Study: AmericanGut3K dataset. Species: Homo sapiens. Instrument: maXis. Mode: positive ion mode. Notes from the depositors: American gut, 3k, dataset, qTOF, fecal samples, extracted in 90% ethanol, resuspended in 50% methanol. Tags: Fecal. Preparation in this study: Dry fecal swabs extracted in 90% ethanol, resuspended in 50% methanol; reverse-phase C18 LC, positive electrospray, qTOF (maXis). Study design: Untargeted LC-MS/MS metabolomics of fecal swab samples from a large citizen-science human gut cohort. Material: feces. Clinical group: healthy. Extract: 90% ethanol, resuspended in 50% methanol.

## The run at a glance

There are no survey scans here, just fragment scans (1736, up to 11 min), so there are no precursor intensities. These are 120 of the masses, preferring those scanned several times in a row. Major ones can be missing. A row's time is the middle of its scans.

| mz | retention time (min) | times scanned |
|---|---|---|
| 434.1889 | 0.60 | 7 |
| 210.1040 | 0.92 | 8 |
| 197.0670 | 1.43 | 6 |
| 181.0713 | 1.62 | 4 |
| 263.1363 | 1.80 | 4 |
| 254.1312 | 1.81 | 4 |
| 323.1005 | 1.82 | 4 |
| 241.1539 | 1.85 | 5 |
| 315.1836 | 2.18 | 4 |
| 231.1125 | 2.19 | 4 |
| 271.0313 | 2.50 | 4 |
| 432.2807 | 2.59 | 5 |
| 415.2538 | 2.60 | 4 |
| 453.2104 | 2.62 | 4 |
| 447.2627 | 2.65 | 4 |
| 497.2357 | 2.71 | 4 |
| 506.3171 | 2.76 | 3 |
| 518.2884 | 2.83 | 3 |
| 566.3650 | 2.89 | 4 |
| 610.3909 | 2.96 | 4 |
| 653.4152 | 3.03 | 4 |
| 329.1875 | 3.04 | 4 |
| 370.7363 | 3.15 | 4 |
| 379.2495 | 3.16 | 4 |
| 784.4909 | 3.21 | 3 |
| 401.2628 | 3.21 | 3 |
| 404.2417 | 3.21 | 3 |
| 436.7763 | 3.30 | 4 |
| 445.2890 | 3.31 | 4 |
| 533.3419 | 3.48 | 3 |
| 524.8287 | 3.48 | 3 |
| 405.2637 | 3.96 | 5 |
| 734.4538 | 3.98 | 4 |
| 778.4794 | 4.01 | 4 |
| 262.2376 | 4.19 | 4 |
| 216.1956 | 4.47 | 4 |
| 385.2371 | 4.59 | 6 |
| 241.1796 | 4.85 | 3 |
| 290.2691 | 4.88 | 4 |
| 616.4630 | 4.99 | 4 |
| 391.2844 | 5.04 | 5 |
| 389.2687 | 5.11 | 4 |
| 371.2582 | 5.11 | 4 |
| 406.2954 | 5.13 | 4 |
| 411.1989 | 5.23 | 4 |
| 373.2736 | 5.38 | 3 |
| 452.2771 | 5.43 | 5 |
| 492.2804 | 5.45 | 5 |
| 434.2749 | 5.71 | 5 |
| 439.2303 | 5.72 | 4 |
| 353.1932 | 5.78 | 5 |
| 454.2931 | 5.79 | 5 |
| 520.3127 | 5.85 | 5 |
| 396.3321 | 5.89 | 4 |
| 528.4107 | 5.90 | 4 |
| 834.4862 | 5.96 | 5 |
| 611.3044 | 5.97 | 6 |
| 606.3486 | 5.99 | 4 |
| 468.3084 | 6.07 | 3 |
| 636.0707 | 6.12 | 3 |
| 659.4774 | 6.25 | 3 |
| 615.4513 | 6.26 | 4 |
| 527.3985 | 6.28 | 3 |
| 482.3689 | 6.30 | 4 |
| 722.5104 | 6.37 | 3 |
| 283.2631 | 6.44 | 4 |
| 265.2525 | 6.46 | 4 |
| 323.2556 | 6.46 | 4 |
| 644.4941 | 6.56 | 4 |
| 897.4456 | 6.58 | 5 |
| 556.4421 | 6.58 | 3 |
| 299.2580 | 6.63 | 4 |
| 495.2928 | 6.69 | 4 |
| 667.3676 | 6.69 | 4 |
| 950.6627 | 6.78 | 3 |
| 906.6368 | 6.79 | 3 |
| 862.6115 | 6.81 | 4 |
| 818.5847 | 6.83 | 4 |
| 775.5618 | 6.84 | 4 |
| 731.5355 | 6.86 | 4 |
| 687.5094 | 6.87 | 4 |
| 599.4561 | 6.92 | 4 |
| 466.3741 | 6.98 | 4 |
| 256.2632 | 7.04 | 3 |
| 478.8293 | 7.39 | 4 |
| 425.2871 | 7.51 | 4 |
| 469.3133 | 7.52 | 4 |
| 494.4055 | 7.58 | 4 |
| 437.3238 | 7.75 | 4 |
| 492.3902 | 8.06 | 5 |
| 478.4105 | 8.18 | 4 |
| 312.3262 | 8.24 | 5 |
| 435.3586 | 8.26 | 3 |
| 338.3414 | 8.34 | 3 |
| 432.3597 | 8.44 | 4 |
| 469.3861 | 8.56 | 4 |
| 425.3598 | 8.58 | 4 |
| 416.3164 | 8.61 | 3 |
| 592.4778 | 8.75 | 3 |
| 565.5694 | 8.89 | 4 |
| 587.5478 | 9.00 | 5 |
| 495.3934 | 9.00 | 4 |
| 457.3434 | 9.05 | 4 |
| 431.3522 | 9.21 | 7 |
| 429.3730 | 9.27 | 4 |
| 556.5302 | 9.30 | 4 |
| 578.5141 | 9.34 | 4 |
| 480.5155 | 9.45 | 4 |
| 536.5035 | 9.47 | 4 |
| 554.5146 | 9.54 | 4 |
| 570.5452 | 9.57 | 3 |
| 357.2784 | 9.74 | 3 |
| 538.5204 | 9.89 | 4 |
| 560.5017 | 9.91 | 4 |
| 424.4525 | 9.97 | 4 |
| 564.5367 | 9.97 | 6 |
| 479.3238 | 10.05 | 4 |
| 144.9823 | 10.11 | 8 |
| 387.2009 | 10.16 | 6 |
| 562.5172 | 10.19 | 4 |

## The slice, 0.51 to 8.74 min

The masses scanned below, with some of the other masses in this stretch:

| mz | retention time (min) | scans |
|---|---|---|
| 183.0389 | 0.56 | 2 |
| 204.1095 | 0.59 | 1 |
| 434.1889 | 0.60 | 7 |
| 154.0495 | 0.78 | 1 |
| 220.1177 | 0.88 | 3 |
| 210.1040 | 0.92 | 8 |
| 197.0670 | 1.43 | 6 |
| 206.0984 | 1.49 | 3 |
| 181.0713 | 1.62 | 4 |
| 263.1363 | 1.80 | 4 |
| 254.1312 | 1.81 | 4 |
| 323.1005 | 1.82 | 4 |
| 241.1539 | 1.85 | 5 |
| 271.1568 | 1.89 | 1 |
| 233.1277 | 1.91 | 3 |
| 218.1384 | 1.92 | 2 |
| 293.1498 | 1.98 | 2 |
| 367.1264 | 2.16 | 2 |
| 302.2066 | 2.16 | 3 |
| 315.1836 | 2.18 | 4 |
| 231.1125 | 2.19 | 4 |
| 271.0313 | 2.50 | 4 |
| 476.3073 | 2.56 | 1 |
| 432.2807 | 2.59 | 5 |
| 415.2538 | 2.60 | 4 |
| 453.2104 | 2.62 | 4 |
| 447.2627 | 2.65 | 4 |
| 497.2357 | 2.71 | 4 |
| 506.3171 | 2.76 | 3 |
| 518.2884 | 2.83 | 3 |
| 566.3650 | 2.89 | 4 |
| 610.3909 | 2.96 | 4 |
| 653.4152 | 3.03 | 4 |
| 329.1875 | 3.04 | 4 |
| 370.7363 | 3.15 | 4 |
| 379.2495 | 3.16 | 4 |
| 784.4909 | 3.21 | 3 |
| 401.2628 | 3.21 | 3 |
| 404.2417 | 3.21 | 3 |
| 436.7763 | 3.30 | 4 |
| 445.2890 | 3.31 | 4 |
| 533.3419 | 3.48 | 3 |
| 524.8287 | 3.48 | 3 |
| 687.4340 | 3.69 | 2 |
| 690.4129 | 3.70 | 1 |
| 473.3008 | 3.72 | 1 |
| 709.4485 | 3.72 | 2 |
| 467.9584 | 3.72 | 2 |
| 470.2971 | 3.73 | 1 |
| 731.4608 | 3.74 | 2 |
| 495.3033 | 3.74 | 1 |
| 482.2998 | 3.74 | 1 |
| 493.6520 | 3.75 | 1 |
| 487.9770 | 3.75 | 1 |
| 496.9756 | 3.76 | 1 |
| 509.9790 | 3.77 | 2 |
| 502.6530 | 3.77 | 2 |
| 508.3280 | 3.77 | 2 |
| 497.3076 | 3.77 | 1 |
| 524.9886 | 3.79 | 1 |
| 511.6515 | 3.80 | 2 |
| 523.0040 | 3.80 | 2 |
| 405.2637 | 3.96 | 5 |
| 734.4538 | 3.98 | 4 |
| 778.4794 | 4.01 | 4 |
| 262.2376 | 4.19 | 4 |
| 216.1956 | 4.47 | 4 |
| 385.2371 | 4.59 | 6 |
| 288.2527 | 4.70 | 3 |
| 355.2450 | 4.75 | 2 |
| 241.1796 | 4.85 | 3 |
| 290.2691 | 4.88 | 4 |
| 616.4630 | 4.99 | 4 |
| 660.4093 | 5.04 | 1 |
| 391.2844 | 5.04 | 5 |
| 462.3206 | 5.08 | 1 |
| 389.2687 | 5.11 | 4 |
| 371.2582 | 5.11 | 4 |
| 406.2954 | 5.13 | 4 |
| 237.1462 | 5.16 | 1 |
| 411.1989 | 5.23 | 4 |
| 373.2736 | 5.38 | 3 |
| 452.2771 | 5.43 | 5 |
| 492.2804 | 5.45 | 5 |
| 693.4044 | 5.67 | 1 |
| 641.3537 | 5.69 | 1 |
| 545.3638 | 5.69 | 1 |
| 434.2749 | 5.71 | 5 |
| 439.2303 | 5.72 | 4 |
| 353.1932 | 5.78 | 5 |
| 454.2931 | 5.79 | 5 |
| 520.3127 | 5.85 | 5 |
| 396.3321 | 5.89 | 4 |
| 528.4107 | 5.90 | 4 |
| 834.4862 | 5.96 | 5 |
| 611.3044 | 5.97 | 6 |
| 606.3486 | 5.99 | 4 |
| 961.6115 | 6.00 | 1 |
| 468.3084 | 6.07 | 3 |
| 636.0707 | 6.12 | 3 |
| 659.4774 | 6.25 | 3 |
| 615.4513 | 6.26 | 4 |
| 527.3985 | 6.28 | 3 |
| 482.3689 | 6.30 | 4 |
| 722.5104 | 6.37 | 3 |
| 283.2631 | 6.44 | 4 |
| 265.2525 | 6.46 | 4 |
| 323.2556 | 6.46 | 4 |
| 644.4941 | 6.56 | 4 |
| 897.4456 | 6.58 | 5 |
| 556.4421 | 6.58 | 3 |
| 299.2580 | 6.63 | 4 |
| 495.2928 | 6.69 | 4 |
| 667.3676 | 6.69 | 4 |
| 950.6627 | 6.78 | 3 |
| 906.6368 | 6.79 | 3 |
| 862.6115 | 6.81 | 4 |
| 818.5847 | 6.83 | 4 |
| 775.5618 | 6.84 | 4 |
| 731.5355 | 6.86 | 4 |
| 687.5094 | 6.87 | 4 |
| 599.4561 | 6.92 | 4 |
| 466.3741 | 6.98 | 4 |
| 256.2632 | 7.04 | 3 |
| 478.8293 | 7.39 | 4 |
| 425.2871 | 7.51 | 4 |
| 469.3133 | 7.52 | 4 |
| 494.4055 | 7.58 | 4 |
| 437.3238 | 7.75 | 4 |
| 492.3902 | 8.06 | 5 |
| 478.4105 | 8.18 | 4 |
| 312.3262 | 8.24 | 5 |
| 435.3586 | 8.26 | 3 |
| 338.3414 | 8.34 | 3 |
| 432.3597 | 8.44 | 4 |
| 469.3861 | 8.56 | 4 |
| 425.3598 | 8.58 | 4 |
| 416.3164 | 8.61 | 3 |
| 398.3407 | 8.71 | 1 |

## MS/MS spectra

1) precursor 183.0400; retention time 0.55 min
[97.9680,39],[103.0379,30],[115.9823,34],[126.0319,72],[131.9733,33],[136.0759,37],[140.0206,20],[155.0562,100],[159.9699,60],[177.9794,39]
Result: Tentative composition C7H7N2O4+.

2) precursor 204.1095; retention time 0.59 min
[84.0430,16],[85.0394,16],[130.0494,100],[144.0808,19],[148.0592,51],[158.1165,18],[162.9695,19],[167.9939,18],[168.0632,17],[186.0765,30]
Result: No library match. Formula: undetermined. Fragments with one fitting formula: 130.0494 C5H8NO3+, 85.0394 C3H5N2O+.

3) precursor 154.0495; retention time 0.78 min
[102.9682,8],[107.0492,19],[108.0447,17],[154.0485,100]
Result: Ion C7H8NO3+, likely [M+H]+ of C7H7NO3; structure open.

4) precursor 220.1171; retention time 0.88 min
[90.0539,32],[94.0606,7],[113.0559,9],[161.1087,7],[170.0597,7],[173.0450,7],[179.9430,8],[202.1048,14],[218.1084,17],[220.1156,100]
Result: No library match. Formula: undetermined. Mass differences fit H2O to 202.1048. Fragments with one fitting formula: 90.0539 C3H8NO2+.

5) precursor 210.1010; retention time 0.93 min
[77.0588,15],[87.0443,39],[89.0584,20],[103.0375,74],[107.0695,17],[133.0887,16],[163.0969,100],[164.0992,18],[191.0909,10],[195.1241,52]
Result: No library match. Formula: undetermined. Fragments with one fitting formula: 89.0584 C4H9O2+, 87.0443 C4H7O2+, 77.0588 C3H9O2+.

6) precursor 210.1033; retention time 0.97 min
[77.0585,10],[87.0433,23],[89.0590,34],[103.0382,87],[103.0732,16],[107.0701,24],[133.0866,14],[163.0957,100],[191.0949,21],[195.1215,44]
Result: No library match. Formula: undetermined.

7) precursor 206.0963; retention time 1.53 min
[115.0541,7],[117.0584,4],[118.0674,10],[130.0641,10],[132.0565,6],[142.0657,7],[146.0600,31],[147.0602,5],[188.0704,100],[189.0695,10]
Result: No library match. Formula: undetermined. Fragments with one fitting formula: 142.0657 C10H8N+.

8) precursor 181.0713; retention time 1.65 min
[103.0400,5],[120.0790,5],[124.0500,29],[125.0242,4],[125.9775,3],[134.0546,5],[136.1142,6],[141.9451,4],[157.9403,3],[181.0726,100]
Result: Tentative composition C7H9N4O2+. This scan alone may not settle the call.

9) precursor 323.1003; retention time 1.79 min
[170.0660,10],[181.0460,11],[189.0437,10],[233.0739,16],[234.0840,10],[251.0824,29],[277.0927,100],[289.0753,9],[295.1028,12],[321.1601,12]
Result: Tentative composition C16H16N2NaO4+. Confidence 0.51.
Peak assignments:
  181.0460 C7H10NaO4+
  277.0927 C15H14N2NaO2+
  295.1028 C15H16N2NaO3+

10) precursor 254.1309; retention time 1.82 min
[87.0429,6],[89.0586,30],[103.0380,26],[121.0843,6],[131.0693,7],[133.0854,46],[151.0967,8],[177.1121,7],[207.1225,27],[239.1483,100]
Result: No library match. Formula: undetermined.

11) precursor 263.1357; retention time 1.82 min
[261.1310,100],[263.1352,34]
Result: Tentative composition C12H20N2NaO3+. Another ion of the same compound would help confirm this.

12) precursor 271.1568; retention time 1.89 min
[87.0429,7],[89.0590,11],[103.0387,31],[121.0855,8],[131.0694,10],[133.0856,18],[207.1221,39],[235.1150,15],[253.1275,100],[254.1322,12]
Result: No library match. Formula: undetermined. Fragments with one fitting formula: 121.0855 C5H13O3+.

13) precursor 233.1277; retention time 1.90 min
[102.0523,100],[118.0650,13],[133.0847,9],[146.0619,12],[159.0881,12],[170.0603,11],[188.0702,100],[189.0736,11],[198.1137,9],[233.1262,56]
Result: The ion is C13H17N2O2+. This scan alone may not settle the call.

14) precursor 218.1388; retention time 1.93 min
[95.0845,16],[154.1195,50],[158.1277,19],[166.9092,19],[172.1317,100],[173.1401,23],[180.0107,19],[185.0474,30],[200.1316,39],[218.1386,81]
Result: The ion is C10H20NO4+.

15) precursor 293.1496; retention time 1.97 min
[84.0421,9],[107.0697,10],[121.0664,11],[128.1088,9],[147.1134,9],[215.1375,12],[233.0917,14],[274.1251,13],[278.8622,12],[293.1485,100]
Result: Tentative composition C15H21N2O4+.

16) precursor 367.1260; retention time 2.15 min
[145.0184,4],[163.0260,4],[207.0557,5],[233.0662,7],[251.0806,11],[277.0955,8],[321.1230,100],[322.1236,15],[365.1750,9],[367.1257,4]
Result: Ion C20H19N2O5+, likely [M+H]+ of C20H18N2O5; structure open. This scan alone may not settle the call. Confidence 0.70.
Peak assignments:
  207.0557 C13H7N2O+
  251.0806 C15H11N2O2+
  277.0955 C17H13N2O2+
  321.1230 C19H17N2O3+
  367.1257 C20H19N2O5+ precursor

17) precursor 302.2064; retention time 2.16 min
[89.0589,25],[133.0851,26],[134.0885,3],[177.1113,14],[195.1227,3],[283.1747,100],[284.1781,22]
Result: Reads as magnesium adduct ion (MgC16H31O2Na+). Confidence 0.53.

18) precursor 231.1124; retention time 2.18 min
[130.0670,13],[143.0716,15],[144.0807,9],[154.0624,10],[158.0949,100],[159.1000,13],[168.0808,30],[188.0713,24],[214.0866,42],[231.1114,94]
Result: The ion is C13H15N2O2+. This scan alone may not settle the call.

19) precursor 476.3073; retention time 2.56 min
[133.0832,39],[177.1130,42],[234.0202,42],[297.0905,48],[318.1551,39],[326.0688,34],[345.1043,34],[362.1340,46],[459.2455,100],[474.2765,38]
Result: Tentative composition C20H46NO11+. Some main peaks are unassigned, so the spectrum may be mixed.

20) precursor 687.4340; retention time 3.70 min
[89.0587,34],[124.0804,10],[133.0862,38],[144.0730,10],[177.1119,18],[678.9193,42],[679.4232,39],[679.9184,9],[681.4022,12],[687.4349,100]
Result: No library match. Formula: undetermined. Fragments with one fitting formula: 133.0862 C6H13O3+, 89.0587 C4H9O2+.

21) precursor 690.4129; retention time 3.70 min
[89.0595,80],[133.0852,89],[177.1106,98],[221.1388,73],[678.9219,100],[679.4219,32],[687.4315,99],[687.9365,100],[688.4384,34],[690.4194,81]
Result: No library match. Formula: undetermined. Fragments with one fitting formula: 89.0595 C4H9O2+.

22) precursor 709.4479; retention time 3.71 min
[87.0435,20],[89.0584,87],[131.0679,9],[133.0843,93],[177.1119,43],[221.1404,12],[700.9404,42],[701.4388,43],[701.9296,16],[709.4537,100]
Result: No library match. Formula: undetermined. Fragments with one fitting formula: 89.0584 C4H9O2+, 87.0435 C4H7O2+.

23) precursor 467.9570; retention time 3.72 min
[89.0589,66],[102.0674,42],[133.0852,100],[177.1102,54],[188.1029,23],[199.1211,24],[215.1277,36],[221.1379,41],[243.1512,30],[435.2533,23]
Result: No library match. Formula: undetermined. Fragments with one fitting formula: 89.0589 C4H9O2+.

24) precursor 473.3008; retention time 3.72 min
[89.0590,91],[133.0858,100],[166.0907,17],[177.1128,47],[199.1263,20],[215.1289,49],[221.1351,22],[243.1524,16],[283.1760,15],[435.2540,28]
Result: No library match. Formula: undetermined. Fragments with one fitting formula: 133.0858 C6H13O3+, 89.0590 C4H9O2+.

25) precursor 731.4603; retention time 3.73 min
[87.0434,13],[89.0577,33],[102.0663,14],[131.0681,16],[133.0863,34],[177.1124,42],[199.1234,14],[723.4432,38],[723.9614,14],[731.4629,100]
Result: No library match. Formula: undetermined. Fragments with one fitting formula: 133.0863 C6H13O3+, 87.0434 C4H7O2+.

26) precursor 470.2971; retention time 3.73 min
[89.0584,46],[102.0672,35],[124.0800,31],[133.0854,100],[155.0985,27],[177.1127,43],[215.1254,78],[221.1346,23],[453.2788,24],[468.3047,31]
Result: Tentative composition C21H44NO10+. This scan alone may not settle the call.

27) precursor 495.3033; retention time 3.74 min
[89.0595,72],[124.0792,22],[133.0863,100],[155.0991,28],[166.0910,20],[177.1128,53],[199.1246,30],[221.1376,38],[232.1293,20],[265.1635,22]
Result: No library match. Formula: undetermined. Fragments with one fitting formula: 133.0863 C6H13O3+, 89.0595 C4H9O2+.

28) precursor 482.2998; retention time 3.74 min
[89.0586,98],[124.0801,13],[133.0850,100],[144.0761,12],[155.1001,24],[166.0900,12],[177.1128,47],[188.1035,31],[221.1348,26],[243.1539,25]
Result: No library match. Formula: undetermined. Fragments with one fitting formula: 144.0761 C5H10N3O2+, 89.0586 C4H9O2+.

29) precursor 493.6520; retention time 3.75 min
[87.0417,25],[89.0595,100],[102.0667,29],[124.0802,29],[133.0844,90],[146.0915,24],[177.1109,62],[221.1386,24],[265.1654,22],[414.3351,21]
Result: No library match. Formula: undetermined. Fragments with one fitting formula: 146.0915 C5H12N3O2+, 89.0595 C4H9O2+.

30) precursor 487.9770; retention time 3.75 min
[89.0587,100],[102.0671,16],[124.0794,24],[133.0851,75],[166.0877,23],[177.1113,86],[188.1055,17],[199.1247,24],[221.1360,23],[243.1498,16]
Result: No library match. Formula: undetermined. Fragments with one fitting formula: 89.0587 C4H9O2+.

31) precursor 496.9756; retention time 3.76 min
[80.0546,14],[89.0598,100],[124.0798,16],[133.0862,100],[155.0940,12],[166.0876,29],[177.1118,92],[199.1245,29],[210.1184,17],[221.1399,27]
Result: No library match. Formula: undetermined. Fragments with one fitting formula: 133.0862 C6H13O3+, 89.0598 C4H9O2+.

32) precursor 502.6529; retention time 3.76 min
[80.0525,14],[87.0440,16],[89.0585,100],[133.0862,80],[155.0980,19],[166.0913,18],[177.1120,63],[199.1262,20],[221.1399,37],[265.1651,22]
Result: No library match. Formula: undetermined. Fragments with one fitting formula: 133.0862 C6H13O3+, 89.0585 C4H9O2+, 87.0440 C4H7O2+.

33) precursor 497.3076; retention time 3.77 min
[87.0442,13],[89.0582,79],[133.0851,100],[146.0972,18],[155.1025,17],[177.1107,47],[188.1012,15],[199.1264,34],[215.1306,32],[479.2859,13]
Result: Tentative composition C27H45O8+. This scan alone may not settle the call.

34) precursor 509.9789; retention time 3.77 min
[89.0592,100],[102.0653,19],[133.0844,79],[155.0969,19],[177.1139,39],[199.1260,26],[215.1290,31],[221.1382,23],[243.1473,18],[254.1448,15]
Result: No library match. Formula: undetermined. Fragments with one fitting formula: 102.0653 C3H8N3O+, 89.0592 C4H9O2+.

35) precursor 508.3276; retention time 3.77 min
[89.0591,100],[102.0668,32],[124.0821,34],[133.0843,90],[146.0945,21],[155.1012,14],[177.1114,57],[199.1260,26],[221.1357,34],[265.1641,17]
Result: Tentative composition C28H46NO7+. This scan alone may not settle the call. Some main peaks are unassigned, so the spectrum may be mixed.

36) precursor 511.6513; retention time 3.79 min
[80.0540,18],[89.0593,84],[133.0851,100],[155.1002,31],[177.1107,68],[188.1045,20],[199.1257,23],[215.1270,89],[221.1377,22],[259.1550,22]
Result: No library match. Formula: undetermined. Fragments with one fitting formula: 89.0593 C4H9O2+.

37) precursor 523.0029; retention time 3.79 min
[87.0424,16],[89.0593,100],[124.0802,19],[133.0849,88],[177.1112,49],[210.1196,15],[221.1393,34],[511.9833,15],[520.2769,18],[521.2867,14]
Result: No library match. Formula: undetermined. Fragments with one fitting formula: 89.0593 C4H9O2+.

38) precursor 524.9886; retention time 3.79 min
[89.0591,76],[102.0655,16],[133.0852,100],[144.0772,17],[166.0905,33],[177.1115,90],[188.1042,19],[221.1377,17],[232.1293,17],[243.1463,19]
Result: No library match. Formula: undetermined. Fragments with one fitting formula: 102.0655 C3H8N3O+, 89.0591 C4H9O2+.

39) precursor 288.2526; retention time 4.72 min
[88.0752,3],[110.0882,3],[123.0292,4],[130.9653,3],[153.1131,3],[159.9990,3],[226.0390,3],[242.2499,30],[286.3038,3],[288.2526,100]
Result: Tentative composition C16H34NO3+.

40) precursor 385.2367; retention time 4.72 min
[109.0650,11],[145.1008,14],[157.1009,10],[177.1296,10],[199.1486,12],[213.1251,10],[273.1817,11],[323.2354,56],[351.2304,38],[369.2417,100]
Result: Tentative composition C24H33O4+.

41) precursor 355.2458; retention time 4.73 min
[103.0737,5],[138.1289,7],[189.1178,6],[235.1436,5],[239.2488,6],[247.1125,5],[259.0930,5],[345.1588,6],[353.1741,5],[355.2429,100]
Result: Tentative composition C18H36NaO5+. Another ion of the same compound would help confirm this.

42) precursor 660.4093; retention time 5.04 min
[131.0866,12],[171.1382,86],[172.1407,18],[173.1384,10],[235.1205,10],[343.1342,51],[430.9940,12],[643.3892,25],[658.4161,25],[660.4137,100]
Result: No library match. Formula: undetermined. Fragments with one fitting formula: 173.1384 C7H17N4O+, 171.1382 C10H19O2+.

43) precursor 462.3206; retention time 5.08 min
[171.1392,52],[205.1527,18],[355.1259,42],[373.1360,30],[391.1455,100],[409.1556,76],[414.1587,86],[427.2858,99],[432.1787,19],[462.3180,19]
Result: Tentative composition C27H44NO5+. Some main peaks are unassigned, so the spectrum may be mixed.

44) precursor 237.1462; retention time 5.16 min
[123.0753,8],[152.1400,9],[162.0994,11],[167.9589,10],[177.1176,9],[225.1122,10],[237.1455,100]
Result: The ion is C12H22NaO3+. Another ion of the same compound would help confirm this.

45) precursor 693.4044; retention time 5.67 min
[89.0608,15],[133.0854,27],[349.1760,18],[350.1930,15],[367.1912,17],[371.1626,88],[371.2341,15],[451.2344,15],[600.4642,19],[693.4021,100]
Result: Tentative composition C32H62NaO14+. Another ion of the same compound would help confirm this.

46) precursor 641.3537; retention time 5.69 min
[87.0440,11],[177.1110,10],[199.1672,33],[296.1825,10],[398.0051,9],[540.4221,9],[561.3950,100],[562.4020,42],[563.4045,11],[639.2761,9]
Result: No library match. Formula: undetermined. Mass differences fit SO3 to 561.3950. Fragments with one fitting formula: 87.0440 C4H7O2+.

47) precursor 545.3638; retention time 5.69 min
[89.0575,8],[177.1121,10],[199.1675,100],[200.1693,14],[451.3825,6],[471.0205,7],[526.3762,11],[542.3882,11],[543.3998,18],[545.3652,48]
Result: Tentative composition C27H54NaO9+. Another ion of the same compound would help confirm this. Confidence 0.62.
Peak assignments:
  199.1675 C12H23O2+
  545.3652 C27H54NaO9+ precursor

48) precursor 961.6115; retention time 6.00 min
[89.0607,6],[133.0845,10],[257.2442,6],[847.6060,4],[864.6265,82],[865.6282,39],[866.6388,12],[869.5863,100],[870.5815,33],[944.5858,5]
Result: Tentative composition C46H93N2O14P2+. The selected precursor is its M+2 isotope peak. Confidence 0.54.

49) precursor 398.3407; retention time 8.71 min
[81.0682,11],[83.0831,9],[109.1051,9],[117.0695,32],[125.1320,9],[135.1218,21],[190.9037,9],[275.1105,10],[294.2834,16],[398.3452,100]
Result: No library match. Formula: undetermined. Fragments with one fitting formula: 125.1320 C9H17+, 117.0695 C9H9+.

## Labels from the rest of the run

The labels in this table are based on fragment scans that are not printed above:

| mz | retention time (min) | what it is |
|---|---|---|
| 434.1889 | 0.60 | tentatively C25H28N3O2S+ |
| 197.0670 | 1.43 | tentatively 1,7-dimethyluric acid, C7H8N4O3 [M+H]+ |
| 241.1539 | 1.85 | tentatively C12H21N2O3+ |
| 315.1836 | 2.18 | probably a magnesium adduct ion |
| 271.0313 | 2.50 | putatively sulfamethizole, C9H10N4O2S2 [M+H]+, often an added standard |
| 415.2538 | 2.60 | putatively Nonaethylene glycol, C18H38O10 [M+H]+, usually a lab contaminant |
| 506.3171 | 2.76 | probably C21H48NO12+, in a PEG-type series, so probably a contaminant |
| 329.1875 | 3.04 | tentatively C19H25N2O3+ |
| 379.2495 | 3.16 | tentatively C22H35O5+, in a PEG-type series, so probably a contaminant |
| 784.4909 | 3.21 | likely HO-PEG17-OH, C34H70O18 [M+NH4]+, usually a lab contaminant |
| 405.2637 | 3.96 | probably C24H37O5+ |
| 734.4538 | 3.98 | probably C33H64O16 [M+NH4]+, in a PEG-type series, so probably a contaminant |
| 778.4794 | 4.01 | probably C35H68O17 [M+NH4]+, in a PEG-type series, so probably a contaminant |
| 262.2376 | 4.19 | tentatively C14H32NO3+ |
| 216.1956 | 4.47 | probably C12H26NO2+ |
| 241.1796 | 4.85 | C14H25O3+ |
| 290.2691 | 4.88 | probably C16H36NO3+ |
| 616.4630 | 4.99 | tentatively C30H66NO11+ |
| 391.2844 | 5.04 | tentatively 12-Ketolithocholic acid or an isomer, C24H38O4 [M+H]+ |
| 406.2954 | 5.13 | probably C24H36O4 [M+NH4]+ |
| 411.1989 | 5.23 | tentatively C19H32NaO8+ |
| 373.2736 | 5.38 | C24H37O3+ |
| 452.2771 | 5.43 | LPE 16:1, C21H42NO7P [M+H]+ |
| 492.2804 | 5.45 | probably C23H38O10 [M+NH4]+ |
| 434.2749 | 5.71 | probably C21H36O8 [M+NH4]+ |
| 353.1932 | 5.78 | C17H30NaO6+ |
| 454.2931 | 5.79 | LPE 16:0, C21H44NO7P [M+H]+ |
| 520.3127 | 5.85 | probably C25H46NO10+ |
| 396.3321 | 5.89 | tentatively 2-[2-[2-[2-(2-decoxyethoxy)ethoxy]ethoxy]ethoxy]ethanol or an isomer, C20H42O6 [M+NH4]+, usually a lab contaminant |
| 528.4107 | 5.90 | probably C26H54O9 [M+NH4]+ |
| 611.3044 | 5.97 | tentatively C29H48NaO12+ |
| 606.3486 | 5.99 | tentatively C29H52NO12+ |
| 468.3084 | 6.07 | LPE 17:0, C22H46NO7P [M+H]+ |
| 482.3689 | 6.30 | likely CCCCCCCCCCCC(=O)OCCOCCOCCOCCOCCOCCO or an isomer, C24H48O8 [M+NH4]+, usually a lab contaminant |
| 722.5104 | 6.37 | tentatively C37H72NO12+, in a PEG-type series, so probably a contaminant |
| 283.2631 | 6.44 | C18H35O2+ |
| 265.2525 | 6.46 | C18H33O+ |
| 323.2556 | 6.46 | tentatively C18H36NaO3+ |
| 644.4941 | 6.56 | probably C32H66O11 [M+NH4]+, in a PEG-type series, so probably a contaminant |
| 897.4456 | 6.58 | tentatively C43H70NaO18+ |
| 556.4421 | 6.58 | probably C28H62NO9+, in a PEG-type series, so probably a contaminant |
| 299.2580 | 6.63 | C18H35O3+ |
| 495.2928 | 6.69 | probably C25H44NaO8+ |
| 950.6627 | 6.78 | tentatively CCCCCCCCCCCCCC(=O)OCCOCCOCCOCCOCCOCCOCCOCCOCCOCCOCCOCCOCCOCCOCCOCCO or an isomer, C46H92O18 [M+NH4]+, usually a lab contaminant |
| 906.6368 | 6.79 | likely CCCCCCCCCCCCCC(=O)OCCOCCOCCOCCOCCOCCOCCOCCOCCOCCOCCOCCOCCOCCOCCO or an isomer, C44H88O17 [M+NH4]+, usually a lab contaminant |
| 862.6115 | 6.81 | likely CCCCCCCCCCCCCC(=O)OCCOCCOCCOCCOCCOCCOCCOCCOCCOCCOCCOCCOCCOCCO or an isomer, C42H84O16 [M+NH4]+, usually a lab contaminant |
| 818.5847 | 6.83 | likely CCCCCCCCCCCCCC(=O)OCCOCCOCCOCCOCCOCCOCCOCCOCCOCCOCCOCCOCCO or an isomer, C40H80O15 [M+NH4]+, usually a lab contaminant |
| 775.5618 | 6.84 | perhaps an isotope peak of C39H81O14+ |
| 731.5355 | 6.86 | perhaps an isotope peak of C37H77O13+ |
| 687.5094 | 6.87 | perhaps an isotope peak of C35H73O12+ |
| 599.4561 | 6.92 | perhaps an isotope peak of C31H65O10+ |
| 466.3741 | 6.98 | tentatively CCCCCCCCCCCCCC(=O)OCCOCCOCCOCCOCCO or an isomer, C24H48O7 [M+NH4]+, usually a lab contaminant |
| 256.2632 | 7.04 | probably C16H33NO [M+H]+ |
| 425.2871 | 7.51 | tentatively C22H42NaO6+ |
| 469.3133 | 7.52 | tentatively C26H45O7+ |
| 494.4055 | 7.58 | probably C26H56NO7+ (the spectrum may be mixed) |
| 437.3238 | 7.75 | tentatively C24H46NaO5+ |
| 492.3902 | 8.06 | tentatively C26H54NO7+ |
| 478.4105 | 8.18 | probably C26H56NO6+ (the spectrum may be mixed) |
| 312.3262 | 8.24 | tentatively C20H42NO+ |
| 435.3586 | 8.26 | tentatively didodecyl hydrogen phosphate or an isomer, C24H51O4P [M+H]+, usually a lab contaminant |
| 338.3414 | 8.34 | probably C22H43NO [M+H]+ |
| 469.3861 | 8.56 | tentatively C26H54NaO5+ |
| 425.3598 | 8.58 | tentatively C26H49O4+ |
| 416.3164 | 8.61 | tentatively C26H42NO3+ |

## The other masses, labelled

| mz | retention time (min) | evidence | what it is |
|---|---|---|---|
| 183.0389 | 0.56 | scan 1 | tentatively C7H7N2O4+ |
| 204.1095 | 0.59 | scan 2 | unknown |
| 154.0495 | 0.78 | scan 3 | probably C7H7NO3 [M+H]+ |
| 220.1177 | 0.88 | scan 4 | unknown |
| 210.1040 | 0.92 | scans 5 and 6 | unknown |
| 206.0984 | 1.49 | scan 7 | unknown |
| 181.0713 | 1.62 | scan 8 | tentatively C7H9N4O2+ |
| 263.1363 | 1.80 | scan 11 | tentatively C12H20N2NaO3+ |
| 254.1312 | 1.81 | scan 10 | unknown |
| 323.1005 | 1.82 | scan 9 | tentatively C16H16N2NaO4+ |
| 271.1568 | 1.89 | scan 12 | unknown |
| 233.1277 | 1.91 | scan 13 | probably C13H17N2O2+ |
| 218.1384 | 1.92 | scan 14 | probably C10H20NO4+ |
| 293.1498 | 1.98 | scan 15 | tentatively C15H21N2O4+ |
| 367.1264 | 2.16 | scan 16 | probably C20H18N2O5 [M+H]+ |
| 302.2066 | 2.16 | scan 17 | probably a magnesium adduct ion |
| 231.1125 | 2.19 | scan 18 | probably C13H15N2O2+ |
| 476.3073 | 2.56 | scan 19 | tentatively C20H46NO11+ (the spectrum may be mixed) |
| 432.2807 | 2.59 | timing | probably [M+NH4]+ of the molecule that gives 415.2538 (putatively Nonaethylene glycol), usually a lab contaminant |
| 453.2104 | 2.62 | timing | probably [M+K]+ of the molecule that gives 415.2538 (putatively Nonaethylene glycol), usually a lab contaminant |
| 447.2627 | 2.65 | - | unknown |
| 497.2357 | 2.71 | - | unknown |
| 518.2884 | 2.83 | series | likely a PEG-type polymer or detergent, in a series with steps of C2H4O |
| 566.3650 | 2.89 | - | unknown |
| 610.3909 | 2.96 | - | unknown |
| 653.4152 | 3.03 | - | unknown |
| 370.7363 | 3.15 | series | likely a PEG-type polymer or detergent, in a series with steps of C2H4O |
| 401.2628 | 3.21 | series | likely a PEG-type polymer or detergent, in a series with steps of C2H4O |
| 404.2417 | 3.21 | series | likely a PEG-type polymer or detergent, in a series with steps of C2H4O |
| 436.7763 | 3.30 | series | likely a PEG-type polymer or detergent, in a series with steps of C2H4O |
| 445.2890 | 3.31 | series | likely a PEG-type polymer or detergent, in a series with steps of C2H4O |
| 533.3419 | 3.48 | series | likely a PEG-type polymer or detergent, in a series with steps of C2H4O |
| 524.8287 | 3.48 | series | likely a PEG-type polymer or detergent, in a series with steps of C2H4O |
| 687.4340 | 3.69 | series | likely a PEG-type polymer or detergent, in a series with steps of C2H4O |
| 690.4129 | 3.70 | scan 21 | unknown |
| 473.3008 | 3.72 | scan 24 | unknown |
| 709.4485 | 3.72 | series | likely a PEG-type polymer or detergent, in a series with steps of C2H4O |
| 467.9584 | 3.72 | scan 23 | unknown |
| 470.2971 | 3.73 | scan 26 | tentatively C21H44NO10+ |
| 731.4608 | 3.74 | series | likely a PEG-type polymer or detergent, in a series with steps of C2H4O |
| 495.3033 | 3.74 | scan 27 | unknown |
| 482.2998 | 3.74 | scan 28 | unknown |
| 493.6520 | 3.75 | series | likely a PEG-type polymer or detergent, in a series with steps of C2H4O |
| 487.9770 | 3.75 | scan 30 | unknown |
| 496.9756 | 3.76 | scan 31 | unknown |
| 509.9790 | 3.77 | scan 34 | unknown |
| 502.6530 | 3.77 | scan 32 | unknown |
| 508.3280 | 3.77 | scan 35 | tentatively C28H46NO7+ (the spectrum may be mixed), in a PEG-type series, so probably a contaminant |
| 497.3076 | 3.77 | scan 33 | tentatively C27H45O8+ |
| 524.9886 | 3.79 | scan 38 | unknown |
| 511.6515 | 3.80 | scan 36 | unknown |
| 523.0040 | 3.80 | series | likely a PEG-type polymer or detergent, in a series with steps of C2H4O |
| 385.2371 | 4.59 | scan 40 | tentatively C24H33O4+ |
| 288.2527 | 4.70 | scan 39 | tentatively C16H34NO3+ |
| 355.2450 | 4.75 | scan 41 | tentatively C18H36NaO5+ |
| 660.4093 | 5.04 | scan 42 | unknown |
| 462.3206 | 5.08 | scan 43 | tentatively C27H44NO5+ (the spectrum may be mixed) |
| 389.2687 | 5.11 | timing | probably [M+H]+ of the molecule that gives 406.2954 (C24H36O4) |
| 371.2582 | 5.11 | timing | probably [M+H-H2O]+ of the molecule that gives 406.2954 (C24H36O4) |
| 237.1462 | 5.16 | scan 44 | probably C12H22NaO3+ |
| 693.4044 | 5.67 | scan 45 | tentatively C32H62NaO14+ |
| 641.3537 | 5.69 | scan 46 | unknown |
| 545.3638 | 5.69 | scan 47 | tentatively C27H54NaO9+ |
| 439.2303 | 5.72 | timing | probably [M+Na]+ of the molecule that gives 434.2749 (C21H36O8) |
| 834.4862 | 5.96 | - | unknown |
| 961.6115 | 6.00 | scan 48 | perhaps an isotope peak of C46H93N2O14P2+ |
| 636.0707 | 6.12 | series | likely a PEG-type polymer or detergent, in a series with steps of C2H4O |
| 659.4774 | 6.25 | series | likely a PEG-type polymer or detergent, in a series with steps of C2H4O |
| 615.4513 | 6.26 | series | likely a PEG-type polymer or detergent, in a series with steps of C2H4O |
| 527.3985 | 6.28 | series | likely a PEG-type polymer or detergent, in a series with steps of C2H4O |
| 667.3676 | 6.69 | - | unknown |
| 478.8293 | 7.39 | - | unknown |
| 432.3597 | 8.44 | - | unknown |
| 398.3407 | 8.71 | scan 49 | unknown |

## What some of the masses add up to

- At 2.60 min, 3 masses probably come from one molecule, putatively Nonaethylene glycol (C18H38O10), usually a lab contaminant: 415.2538 [M+H]+, 432.2807 [M+NH4]+ and 453.2104 [M+K]+.
- At 5.13 min, 3 masses probably come from one molecule, C24H36O4: 406.2954 [M+NH4]+, 389.2687 [M+H]+ and 371.2582 [M+H-H2O]+.
- At 5.71 min, 2 masses probably come from one molecule, C21H36O8: 434.2749 [M+NH4]+ and 439.2303 [M+Na]+.